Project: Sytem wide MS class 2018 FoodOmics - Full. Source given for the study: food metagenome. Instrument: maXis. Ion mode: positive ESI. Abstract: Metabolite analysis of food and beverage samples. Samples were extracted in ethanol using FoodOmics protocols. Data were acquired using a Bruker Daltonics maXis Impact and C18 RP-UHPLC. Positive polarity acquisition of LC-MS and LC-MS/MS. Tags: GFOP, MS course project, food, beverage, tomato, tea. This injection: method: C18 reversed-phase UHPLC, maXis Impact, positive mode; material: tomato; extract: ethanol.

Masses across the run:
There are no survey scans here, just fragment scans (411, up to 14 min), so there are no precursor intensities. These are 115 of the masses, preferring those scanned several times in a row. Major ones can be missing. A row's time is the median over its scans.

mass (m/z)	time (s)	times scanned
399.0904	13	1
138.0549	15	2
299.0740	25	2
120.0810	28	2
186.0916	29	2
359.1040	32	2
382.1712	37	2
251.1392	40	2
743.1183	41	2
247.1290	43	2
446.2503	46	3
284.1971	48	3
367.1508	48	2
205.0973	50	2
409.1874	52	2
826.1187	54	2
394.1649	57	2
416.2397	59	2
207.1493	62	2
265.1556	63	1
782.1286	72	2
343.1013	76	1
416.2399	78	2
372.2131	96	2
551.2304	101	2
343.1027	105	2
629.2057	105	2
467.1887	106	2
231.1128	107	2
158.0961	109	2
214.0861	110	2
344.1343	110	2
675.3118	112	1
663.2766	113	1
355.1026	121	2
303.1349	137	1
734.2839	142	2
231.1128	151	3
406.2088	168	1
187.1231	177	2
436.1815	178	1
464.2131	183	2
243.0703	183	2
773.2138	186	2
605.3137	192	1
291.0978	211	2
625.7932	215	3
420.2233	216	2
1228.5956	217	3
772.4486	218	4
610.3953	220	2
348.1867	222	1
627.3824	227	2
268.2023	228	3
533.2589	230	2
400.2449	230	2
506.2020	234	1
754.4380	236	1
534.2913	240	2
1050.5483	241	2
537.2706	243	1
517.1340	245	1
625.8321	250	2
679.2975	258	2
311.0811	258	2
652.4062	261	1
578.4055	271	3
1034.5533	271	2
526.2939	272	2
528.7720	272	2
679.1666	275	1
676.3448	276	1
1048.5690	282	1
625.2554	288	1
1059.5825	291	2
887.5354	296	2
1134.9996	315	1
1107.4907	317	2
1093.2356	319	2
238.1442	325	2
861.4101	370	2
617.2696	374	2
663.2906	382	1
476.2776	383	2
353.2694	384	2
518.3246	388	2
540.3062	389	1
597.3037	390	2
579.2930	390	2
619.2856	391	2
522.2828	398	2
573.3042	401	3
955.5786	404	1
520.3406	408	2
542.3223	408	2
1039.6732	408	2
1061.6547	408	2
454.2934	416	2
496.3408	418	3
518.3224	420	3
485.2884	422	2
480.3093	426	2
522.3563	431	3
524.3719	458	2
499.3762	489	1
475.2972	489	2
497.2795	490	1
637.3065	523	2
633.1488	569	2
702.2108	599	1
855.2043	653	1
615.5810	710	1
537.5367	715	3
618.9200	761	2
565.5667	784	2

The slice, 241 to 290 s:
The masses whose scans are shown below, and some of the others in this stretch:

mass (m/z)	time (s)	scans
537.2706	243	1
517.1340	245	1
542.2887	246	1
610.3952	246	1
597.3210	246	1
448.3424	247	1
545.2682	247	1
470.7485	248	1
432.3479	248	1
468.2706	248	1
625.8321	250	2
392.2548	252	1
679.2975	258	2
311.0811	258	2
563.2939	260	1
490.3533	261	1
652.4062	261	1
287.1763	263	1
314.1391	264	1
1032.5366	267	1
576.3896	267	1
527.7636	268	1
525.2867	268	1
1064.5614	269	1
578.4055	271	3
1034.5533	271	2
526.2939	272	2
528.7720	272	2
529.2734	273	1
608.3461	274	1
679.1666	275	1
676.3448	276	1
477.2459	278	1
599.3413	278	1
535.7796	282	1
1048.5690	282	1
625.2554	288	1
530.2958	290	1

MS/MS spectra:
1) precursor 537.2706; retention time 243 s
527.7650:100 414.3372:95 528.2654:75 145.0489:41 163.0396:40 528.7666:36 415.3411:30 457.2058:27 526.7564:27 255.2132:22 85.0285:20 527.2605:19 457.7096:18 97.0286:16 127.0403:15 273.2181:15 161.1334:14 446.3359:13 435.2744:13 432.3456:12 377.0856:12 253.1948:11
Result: Fragments with one fitting formula: 97.0286 C5H5O2+, 85.0285 C4H5O2+. No confident formula. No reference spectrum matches.

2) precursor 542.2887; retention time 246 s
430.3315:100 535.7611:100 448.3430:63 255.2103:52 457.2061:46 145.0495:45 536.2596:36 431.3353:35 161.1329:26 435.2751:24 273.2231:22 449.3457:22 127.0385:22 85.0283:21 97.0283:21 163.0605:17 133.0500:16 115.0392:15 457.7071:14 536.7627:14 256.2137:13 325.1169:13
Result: Fragments with one fitting formula: 163.0605 C6H11O5+, 161.1329 C12H17+, 133.0500 C5H9O4+, 115.0392 C5H7O3+, 97.0283 C5H5O2+, 85.0283 C4H5O2+. No confident formula. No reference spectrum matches.

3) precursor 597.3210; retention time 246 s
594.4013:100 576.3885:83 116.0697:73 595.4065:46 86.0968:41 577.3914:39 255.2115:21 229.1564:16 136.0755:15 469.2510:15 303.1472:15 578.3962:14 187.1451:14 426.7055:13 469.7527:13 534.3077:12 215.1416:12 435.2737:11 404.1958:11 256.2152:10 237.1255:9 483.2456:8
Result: Fragments with one fitting formula: 136.0755 C8H10NO+, 86.0968 C5H12N+. No confident formula. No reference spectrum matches.

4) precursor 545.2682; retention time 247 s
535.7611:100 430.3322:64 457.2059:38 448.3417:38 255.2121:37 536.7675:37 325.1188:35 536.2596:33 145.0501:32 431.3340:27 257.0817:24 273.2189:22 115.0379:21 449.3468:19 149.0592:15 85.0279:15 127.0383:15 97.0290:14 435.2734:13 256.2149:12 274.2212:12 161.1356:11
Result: Fragments with one fitting formula: 97.0290 C5H5O2+, 85.0279 C4H5O2+. No confident formula. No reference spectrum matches.

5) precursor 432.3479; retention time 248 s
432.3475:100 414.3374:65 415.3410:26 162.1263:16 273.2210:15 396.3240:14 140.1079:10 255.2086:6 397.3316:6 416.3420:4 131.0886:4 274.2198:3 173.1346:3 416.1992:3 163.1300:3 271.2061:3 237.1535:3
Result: Tentatively CC1CNC2C(C)C3C(CC4C5CCC6CC(O)CCC6(C)C5CCC43C)OC2(O)C1 or a related isomer (C27H45NO3, [M+H]+). Confidence 0.50. Likely class: Steroids and steroid derivatives. A better scan would help confirm this.
Chance of each structure for C27H45NO3 [M+H]+:
  CC1CNC2C(C)C3C(CC4C5CCC6CC(O)CCC6(C)C5CCC43C)OC2(O)C1 0.32
  CC1CNC2(CC1O)OC1CC3C4CCC5CC(O)CCC5(C)C4CCC3(C)C1C2C 0.05
  Peimine, CC1CCC2N(C1)CC1C3CC4C(CC(O)C5CC(O)CCC54C)C3CCC1C2(C)O 0.03
  other 0.60
Peak assignments:
  140.1079: C8H14NO+
  271.2061: C19H27O+ (loss of C8H19NO2)
  273.2210: C19H29O+ (loss of C8H17NO2)
  414.3374: C27H44NO2+ (loss of H2O)
  432.3475: C27H46NO3+ precursor

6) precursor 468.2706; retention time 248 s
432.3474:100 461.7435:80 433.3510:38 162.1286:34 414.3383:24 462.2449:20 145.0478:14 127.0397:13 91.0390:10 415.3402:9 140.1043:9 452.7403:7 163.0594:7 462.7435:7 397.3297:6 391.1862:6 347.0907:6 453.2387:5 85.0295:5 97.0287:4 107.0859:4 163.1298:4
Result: Fragments with one fitting formula: 127.0397 C6H7O3+, 91.0390 C3H7O3+. No confident formula. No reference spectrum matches.

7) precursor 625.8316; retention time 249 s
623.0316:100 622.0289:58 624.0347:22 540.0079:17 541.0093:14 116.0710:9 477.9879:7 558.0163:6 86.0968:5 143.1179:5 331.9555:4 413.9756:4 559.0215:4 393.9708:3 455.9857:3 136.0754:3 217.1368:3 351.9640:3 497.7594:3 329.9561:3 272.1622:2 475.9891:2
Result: Fragments with one fitting formula: 116.0710 C5H10NO2+, 86.0968 C5H12N+. No confident formula. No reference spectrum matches.

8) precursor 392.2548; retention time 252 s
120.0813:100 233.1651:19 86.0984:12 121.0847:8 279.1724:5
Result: Tentatively Phe-Ile-Leu, CCC(C)C(NC(=O)C(N)Cc1ccccc1)C(=O)NC(CC(C)C)C(=O)O or a related isomer (C21H33N3O4, [M+H]+). Confidence 0.52. Likely class: Polypeptides.
Peak assignments:
  120.0813: C8H10N+
  233.1651: C14H21N2O+ (loss of C7H13NO3)

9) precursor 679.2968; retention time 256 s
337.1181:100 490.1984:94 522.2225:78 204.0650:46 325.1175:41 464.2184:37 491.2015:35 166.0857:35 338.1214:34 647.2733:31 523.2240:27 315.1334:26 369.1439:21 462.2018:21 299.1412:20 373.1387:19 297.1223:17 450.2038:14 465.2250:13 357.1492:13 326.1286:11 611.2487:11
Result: [M+H]+ of C35H42N4O10; best candidate, uncertain: Hv-NCC-1, COC(=O)C1C(=O)c2c([nH]c(Cc3[nH]c(C=O)c(C)c3CCO)c2C)C1c1[nH]c(CC2NC(=O)C(C(O)CO)=C2C)c(C)c1CCC(=O)O. Confidence 0.67. Likely class: Tetrapyrroles and derivatives.
Chance of each structure for C35H42N4O10 [M+H]+:
  Hv-NCC-1, COC(=O)C1C(=O)c2c([nH]c(Cc3[nH]c(C=O)c(C)c3CCO)c2C)C1c1[nH]c(CC2NC(=O)C(C(O)CO)=C2C)c(C)c1CCC(=O)O 0.67
  other 0.33
Peak assignments:
  166.0857: C9H12NO2+
  204.0650: C11H10NO3+
  299.1412: C20H17N3+•
  315.1334: C17H19N2O4+
  325.1175: C18H17N2O4+
  326.1286: C21H16N3O+
  337.1181: C19H17N2O4+
  357.1492: C24H21O3+
  369.1439: C20H21N2O5+
  373.1387: C19H21N2O6+
  450.2038: C25H28N3O5+
  462.2018: C26H28N3O5+
  464.2184: C26H30N3O5+
  465.2250: C23H33N2O8+
  490.1984: C27H28N3O6+ (loss of C8H15NO4)
  522.2225: C28H32N3O7+ (loss of C7H11NO3)
  647.2733: C34H39N4O9+ (loss of CH4O)

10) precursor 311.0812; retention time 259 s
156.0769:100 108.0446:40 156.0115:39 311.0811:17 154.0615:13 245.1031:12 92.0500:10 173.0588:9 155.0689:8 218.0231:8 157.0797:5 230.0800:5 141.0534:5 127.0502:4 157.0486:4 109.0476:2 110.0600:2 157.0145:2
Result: Likely Sulfadimethoxine, COc1cc(NS(=O)(=O)c2ccc(N)cc2)nc(OC)n1 (C12H14N4O4S, [M+H]+). Confidence 0.79. Likely class: Benzene and substituted derivatives.
Chance of each structure for C12H14N4O4S [M+H]+:
  Sulfadimethoxine, COc1cc(NS(=O)(=O)c2ccc(N)cc2)nc(OC)n1 0.79
  sulphamoprine, COc1cc(OC)nc(NS(=O)(=O)c2ccc(N)cc2)n1 0.09
  Sulfadoxine, COc1ncnc(NS(=O)(=O)c2ccc(N)cc2)c1OC 0.05
  other 0.07
Peak assignments:
  92.0500: C6H6N+ (*c1ccc(N)cc1)
  108.0446: C6H6NO+
  127.0502: C5H7N2O2+ (loss of C7H8N2O2S)
  154.0615: C6H8N3O2+ (*Nc1cc(OC)nc(OC)n1)
  156.0115: C6H6NO2S+ (*S(=O)(=O)c1ccc(N)cc1)
  156.0769: C6H10N3O2+ (*Nc1cc(OC)nc(OC)n1)
  218.0231: C6H8N3O4S+ (*S(=O)(=O)Nc1cc(OC)nc(OC)n1)
  245.1031: C12H13N4O2+ (loss of H2O2S)
  311.0811: C12H15N4O4S+ precursor

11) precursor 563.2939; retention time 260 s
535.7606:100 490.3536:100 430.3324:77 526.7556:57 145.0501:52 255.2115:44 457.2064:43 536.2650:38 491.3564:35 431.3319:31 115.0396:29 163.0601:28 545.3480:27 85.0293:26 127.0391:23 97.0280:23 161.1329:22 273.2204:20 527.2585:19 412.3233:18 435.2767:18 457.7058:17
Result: Fragments with one fitting formula: 161.1329 C12H17+, 145.0501 C6H9O4+, 127.0391 C6H7O3+, 115.0396 C5H7O3+. No confident formula. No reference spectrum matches.

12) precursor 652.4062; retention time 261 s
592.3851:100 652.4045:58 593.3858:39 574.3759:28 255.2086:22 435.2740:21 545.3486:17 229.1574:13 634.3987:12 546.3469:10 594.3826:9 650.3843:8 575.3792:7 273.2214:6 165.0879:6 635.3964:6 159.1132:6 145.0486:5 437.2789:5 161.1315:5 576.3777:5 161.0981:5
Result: Ion C35H58NO10+, likely [M+H]+ of C35H57NO10; structure open. Confidence 0.85.
Chance of each structure for C35H57NO10 [M+H]+:
  CC(=O)OC1CC(CO)CNC12OC1CC3C4CCC5CC(OC6OC(CO)C(O)C(O)C6O)CCC5(C)C4CCC3(C)C1C2C (in silico) 0.21
  other 0.79
Peak assignments:
  273.2214: C19H29O+
  435.2740: C25H39O6+
  545.3486: C32H49O7+ (loss of C3H9NO3)
  574.3759: C33H52NO7+ (loss of C2H6O3)
  592.3851: C33H54NO8+ (loss of C2H4O2)
  652.4045: C35H58NO10+ precursor

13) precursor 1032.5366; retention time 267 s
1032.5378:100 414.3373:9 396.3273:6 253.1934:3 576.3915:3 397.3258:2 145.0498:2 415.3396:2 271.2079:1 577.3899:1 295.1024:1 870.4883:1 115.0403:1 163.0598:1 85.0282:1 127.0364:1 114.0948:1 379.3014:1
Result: Ion C50H82NO21+, likely [M+H]+ of C50H81NO21; structure open. Confidence 0.90. Likely class: Steroids and steroid derivatives.
Chance of each structure for C50H81NO21 [M+H]+:
  Dehydrotomatine, CC1CCC2(NC1)OC1CC3C4CC=C5CC(OC6OC(CO)C(OC7OC(CO)C(O)C(OC8OCC(O)C(O)C8O)C7OC7OC(CO)C(O)C(O)C7O)C(O)C6O)CCC5(C)C4CCC3(C)C1C2C 0.29
  CC1CCC2(C)C(=NC1)OC1CC3C4CCC5CC(OC6OC(CO)C(OC7OC(CO)C(O)C(OC8OCC(O)C(O)C8O)C7OC7OC(CO)C(O)C(O)C7O)C(O)C6O)CCC5(C)C4CCC3(C)C12 0.09
  CC1CC(O)C2C(C)C3C(CC4C5CC=C6CC(OC7OC(CO)C(OC8OC(CO)C(O)C(OC9OCC(O)C(O)C9O)C8OC8OC(CO)C(O)C(O)C8O)C(O)C7O)CCC6(C)C5CCC43C)N2C1 0.06
  other 0.56
Peak assignments:
  85.0282: C4H5O2+
  145.0498: C6H9O4+
  163.0598: C6H11O5+
  295.1024: C11H19O9+
  379.3014: C27H39O+
  396.3273: C27H42NO+
  414.3373: C27H44NO2+
  576.3915: C33H54NO7+
  577.3899: C37H53O5+
  870.4883: C44H72NO16+ (loss of C6H10O5)
  1032.5378: C50H82NO21+ precursor

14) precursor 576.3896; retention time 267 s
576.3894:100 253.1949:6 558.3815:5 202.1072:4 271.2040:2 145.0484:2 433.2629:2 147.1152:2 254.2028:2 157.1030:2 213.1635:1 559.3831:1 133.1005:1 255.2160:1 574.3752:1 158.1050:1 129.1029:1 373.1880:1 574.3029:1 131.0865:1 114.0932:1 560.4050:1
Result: Ion C33H54NO7+, likely [M+H]+ of C33H53NO7; structure open. Confidence 0.83. Likely class: Steroids and steroid derivatives.
Peak assignments:
  131.0865: C10H11+
  133.1005: C10H13+
  202.1072: C9H16NO4+
  213.1635: C16H21+
  253.1949: C19H25+
  254.2028: C19H26+•
  373.1880: C21H27NO5+•
  558.3815: C33H52NO6+ (loss of H2O)
  576.3894: C33H54NO7+ precursor

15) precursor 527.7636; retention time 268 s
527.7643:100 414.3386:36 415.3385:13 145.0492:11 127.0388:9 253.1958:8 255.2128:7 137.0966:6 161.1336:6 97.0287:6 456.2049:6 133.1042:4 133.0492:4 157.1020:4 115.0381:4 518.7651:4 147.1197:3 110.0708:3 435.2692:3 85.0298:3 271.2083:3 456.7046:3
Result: Fragments with one fitting formula: 157.1020 C12H13+, 137.0966 C9H13O+, 127.0388 C6H7O3+, 110.0708 C5H8N3+, 97.0287 C5H5O2+. No confident formula. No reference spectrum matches.

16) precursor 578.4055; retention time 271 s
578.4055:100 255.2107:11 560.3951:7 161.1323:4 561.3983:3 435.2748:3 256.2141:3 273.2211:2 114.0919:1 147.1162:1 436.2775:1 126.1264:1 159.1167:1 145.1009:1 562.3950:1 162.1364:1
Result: [M+H]+ of C33H55NO7; probably CC1CCC2(NC1)OC1CC3C4CCC5CC(OC6OC(CO)C(O)C(O)C6O)CCC5(C)C4CCC3(C)C1C2C or a near isomer. Confidence 0.71. Likely class: Steroids and steroid derivatives.
Peak assignments:
  114.0919: C6H12NO+
  145.1009: C11H13+
  147.1162: C11H15+
  159.1167: C12H15+
  161.1323: C12H17+
  255.2107: C19H27+
  273.2211: C19H29O+
  435.2748: C25H39O6+ (loss of C8H17NO)
  560.3951: C33H54NO6+ (loss of H2O)
  578.4055: C33H56NO7+ precursor

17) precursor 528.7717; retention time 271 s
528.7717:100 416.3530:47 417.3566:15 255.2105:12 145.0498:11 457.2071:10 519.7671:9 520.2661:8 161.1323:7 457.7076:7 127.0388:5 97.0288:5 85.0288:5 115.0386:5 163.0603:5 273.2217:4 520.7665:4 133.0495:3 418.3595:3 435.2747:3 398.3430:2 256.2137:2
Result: Fragments with one fitting formula: 163.0603 C6H11O5+, 161.1323 C12H17+, 145.0498 C6H9O4+, 127.0388 C6H7O3+, 115.0386 C5H7O3+, 97.0288 C5H5O2+, 85.0288 C4H5O2+. No confident formula. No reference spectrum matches.

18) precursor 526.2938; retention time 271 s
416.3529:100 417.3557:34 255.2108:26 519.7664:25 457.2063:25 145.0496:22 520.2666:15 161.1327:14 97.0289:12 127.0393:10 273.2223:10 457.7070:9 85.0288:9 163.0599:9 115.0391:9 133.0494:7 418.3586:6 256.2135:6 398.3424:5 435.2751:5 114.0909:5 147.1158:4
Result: Fragments with one fitting formula: 161.1327 C12H17+, 127.0393 C6H7O3+, 115.0391 C5H7O3+, 97.0289 C5H5O2+, 85.0288 C4H5O2+. No confident formula. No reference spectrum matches.

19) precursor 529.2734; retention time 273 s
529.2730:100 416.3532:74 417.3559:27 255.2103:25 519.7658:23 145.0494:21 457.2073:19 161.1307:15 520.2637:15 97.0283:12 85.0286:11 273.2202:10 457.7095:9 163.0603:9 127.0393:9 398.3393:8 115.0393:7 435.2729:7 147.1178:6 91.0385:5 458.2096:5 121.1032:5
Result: Fragments with one fitting formula: 163.0603 C6H11O5+, 127.0393 C6H7O3+, 115.0393 C5H7O3+, 97.0283 C5H5O2+, 91.0385 C3H7O3+, 85.0286 C4H5O2+. No confident formula. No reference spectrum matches.

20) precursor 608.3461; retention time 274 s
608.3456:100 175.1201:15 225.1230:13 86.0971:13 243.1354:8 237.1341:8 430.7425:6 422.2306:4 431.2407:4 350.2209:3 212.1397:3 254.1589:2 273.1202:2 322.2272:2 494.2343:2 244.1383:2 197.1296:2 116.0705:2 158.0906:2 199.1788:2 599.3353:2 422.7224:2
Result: Fragments with one fitting formula: 116.0705 C5H10NO2+, 86.0971 C5H12N+. No confident formula. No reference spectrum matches.

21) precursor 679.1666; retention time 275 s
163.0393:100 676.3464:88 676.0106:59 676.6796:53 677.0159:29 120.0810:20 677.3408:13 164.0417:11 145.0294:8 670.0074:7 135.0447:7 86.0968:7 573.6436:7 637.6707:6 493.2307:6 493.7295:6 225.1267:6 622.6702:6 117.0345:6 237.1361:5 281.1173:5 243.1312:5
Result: Fragments with one fitting formula: 120.0810 C8H10N+, 86.0968 C5H12N+. No confident formula. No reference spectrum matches.

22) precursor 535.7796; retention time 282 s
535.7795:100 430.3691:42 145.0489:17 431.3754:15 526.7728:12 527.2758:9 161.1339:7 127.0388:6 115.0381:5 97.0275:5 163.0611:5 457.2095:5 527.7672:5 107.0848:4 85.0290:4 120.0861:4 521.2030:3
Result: Fragments with one fitting formula: 127.0388 C6H7O3+, 85.0290 C4H5O2+. No confident formula. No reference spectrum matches.

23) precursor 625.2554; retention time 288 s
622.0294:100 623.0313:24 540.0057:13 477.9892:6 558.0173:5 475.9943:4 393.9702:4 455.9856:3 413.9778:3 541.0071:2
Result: Best ion formula, uncertain: C36H37N2O8+. Some main peaks are unassigned, so the spectrum may be mixed.

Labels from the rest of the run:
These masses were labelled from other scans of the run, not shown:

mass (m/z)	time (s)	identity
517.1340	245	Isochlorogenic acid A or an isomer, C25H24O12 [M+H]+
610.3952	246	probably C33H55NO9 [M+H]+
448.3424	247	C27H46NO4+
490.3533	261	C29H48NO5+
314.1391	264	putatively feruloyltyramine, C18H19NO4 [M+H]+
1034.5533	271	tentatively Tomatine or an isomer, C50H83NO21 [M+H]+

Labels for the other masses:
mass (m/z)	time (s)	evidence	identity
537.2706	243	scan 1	unknown
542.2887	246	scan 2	unknown
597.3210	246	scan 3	unknown
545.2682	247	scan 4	unknown
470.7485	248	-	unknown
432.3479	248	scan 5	tentatively CC1CNC2C(C)C3C(CC4C5CCC6CC(O)CCC6(C)C5CCC43C)OC2(O)C1 or an isomer, C27H45NO3 [M+H]+
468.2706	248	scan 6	unknown
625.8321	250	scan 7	unknown
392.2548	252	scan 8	tentatively Phe-Ile-Leu or an isomer, C21H33N3O4 [M+H]+
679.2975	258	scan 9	tentatively Hv-NCC-1, C35H42N4O10 [M+H]+
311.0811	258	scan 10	likely Sulfadimethoxine, C12H14N4O4S [M+H]+, often an added standard
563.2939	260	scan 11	unknown
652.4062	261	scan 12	probably C35H57NO10 [M+H]+
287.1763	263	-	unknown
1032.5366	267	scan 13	probably C50H81NO21 [M+H]+
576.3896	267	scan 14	probably C33H53NO7 [M+H]+
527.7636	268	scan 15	unknown
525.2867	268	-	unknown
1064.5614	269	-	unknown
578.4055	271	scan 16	likely CC1CCC2(NC1)OC1CC3C4CCC5CC(OC6OC(CO)C(O)C(O)C6O)CCC5(C)C4CCC3(C)C1C2C or an isomer, C33H55NO7 [M+H]+
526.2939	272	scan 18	unknown
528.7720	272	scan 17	unknown
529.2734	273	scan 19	unknown
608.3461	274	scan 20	unknown
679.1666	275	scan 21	unknown
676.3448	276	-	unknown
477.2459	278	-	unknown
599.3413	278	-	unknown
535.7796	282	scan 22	unknown
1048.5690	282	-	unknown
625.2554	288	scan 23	tentatively C36H37N2O8+ (the spectrum may be mixed)
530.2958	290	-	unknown